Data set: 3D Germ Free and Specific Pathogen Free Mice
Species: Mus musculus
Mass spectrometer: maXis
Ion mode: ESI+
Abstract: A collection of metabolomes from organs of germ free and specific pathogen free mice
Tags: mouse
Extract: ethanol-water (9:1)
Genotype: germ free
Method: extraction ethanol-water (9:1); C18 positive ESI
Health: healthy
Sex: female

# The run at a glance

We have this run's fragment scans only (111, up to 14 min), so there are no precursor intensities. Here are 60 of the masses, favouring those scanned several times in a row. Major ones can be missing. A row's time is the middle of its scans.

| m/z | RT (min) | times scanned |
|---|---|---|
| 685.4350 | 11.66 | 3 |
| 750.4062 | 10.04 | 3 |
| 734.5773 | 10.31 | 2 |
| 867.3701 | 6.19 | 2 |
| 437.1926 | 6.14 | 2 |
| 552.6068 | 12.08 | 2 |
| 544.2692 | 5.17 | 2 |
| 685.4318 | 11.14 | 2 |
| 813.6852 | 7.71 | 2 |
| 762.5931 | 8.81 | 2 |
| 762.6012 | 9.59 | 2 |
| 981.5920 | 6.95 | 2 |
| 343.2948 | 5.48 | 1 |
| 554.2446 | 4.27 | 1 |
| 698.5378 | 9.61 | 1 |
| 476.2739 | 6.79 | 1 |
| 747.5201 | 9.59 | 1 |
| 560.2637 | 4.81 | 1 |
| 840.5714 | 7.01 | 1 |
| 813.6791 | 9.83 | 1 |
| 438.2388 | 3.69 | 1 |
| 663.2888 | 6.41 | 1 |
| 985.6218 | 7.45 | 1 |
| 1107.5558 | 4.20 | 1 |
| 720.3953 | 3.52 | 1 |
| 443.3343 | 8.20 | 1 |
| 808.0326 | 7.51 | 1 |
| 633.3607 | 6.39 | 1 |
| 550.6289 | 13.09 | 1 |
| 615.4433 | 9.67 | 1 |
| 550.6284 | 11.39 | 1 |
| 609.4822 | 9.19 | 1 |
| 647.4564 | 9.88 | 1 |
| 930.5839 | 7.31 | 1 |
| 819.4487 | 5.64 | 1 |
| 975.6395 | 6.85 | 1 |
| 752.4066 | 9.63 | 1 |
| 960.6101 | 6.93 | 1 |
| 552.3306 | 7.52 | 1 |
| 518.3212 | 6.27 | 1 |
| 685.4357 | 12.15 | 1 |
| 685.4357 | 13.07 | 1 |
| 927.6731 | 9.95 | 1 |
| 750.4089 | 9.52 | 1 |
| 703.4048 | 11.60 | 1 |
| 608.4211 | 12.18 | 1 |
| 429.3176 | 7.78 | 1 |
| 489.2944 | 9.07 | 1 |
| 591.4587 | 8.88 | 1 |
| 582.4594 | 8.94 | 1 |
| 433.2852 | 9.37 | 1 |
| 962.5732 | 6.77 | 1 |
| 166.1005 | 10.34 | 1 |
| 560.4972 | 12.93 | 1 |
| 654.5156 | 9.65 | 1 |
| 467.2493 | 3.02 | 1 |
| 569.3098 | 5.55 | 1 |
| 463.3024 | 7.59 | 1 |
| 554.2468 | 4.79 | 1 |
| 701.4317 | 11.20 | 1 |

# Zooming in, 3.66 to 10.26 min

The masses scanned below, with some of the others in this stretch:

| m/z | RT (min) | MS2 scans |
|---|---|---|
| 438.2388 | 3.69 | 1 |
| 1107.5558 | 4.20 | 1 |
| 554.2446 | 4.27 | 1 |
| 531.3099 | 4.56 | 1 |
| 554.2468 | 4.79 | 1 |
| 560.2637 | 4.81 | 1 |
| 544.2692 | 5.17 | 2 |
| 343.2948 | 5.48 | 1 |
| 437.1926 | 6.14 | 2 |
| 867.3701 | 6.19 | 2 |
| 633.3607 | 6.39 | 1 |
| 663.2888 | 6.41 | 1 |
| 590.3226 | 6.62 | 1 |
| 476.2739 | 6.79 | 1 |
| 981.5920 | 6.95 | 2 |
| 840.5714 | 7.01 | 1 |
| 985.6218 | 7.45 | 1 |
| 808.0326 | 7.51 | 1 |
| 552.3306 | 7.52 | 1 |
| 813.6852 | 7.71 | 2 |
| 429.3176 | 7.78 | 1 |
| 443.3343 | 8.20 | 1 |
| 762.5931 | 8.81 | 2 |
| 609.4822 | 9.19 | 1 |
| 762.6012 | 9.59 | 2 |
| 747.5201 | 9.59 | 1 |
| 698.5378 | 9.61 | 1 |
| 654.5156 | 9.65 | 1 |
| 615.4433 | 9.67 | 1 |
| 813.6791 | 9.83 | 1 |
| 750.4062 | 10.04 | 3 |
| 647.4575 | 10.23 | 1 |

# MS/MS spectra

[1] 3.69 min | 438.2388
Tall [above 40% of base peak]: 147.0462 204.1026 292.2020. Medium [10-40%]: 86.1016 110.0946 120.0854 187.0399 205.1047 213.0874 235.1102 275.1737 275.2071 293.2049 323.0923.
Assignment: Tentative composition C25H32N3O4+.

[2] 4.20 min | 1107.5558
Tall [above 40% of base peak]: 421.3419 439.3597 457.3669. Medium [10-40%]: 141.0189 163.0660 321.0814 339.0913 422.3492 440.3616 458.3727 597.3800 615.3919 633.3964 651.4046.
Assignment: Tentatively Soyasaponin A2, CC1(C)CC2C3=CCC4C5(C)CCC(OC6OC(C(=O)O)C(O)C(O)C6OC6OC(CO)C(O)C(O)C6O)C(C)(CO)C5CCC4(C)C3(C)CCC2(C)C(OC2OCC(O)C(OC3OC(CO)C(O)C(O)C3O)C2O)C1O or a related isomer (C53H86O24, [M+H]+). (p = 0.51).
Annotated peaks: 633.3964: C36H57O9+; 458.3727: C30H50O3+•; 457.3669: C30H49O3+; 439.3597: C30H47O2+; 339.0913: C12H19O11+; 321.0814: C12H17O10+; 141.0189: C6H5O4+

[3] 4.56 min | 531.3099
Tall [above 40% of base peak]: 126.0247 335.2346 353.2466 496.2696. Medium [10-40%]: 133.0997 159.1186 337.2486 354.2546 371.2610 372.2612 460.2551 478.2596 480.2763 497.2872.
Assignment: Ion C26H47N2O7S+, likely [M+NH4]+ of C26H43NO7S; structure open. (p = 0.81). Likely class: Steroids and steroid derivatives.
Chance of each structure for C26H43NO7S [M+NH4]+: 7-oxo-taurodeoxycholate, CC(CCC(=O)NCCS(=O)(=O)O)C1CCC2C3C(=O)CC4CC(O)CCC4(C)C3CC(O)C12C, p=13%; something else, p=87%
Annotated peaks: 478.2596: C26H40NO5S+ loss of 2 H2O + NH3; 371.2610: C21H39O3S+; 354.2546: C24H34O2+•; 337.2486: C19H33N2O3+; 126.0247: C5H6N2S+•

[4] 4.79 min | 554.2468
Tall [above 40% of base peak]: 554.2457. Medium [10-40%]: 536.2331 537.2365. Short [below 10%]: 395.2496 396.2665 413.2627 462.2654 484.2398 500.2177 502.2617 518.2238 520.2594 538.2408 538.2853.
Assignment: Neutral losses: H2S to 520.2594, 3 H2O to 500.2177. No confident formula. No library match.

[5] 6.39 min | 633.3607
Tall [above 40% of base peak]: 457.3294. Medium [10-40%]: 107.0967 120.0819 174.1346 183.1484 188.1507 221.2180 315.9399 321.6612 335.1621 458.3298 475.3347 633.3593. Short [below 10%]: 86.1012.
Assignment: Neutral losses: C6H8O6 to 457.3294. Low-mass fragments fit 174.1346 C6H16N5O+. No confident formula. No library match.

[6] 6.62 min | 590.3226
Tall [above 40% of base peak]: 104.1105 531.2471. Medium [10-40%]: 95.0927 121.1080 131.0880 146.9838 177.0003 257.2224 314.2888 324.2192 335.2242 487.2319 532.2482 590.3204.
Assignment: Composition C30H50NNaO7P+; not identified further. This scan alone may not settle the call.

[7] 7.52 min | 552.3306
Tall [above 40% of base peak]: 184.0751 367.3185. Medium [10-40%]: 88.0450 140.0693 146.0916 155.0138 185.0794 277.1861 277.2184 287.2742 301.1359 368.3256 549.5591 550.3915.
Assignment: Tentative composition C26H51NO9P+. This scan alone may not settle the call.

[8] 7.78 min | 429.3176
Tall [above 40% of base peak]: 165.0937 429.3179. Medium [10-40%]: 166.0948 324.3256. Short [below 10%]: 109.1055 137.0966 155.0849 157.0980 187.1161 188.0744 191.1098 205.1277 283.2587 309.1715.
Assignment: Low-mass fragments fit 155.0849 C12H11+, 137.0966 C9H13O+. No confident formula. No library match.

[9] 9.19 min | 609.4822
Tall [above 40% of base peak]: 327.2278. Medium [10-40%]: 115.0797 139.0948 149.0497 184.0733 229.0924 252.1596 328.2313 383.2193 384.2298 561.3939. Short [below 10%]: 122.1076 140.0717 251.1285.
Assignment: No confident formula. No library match.

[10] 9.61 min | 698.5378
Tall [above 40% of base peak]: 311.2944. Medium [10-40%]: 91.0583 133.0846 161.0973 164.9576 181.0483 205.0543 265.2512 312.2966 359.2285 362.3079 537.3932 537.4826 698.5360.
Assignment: Tentative composition C36H76NO11+. This scan alone may not settle the call.

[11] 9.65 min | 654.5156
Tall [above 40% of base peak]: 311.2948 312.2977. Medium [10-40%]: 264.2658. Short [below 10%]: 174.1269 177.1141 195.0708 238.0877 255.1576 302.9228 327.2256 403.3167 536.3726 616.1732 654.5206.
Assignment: Tentative composition C34H72NO10+. (p = 0.63).
Chance of each structure for C34H68O10 [M+NH4]+: CCCCCCCCCCCCCCCCCC(=O)OCCOCCOCCOCCOCCOCCOCCOCCO, p=39%; something else, p=61%
Annotated peaks: 654.5206: precursor; 311.2948: C20H39O2+; 255.1576: C14H23O4+; 174.1269: C12H16N+

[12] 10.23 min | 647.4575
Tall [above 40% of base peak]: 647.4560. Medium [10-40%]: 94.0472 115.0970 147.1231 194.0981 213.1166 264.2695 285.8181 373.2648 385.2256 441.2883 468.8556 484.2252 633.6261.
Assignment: Tentative composition C42H64O3P+. This spectrum alone may not be enough to confirm it. Much of the strong signal is not assigned to this ion.

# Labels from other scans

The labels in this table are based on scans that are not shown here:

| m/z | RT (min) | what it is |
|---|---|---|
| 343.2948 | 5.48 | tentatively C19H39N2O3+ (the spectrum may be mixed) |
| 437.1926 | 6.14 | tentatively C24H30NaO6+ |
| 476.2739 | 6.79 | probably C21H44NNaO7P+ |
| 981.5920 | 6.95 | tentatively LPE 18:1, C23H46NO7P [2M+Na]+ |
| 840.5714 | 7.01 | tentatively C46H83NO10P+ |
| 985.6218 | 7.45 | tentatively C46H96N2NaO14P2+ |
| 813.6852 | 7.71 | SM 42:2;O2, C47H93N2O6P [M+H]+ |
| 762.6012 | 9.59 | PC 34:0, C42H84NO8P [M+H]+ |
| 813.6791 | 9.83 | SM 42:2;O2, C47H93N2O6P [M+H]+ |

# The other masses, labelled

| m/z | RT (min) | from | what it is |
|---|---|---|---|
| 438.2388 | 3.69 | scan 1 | tentatively C25H32N3O4+ |
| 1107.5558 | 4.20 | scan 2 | tentatively Soyasaponin A2 or an isomer, C53H86O24 [M+H]+ |
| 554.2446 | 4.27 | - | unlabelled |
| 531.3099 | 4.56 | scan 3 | probably C26H43NO7S [M+NH4]+ |
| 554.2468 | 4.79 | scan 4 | unlabelled |
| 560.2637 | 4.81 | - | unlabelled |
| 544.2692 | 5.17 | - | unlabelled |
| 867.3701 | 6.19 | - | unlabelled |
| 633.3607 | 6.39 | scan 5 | unlabelled |
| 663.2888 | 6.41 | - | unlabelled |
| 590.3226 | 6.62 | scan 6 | probably C30H50NNaO7P+ |
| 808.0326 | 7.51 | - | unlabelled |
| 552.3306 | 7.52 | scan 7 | tentatively C26H51NO9P+ |
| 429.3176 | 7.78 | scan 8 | unlabelled |
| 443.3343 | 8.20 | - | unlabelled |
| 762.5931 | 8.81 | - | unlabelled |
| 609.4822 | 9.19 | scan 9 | unlabelled |
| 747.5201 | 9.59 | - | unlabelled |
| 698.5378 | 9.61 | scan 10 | tentatively C36H76NO11+ |
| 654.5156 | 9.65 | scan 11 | tentatively C34H72NO10+ |
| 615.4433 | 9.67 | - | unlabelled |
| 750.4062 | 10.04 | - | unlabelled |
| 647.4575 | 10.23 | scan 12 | tentatively C42H64O3P+ (the spectrum may be mixed) |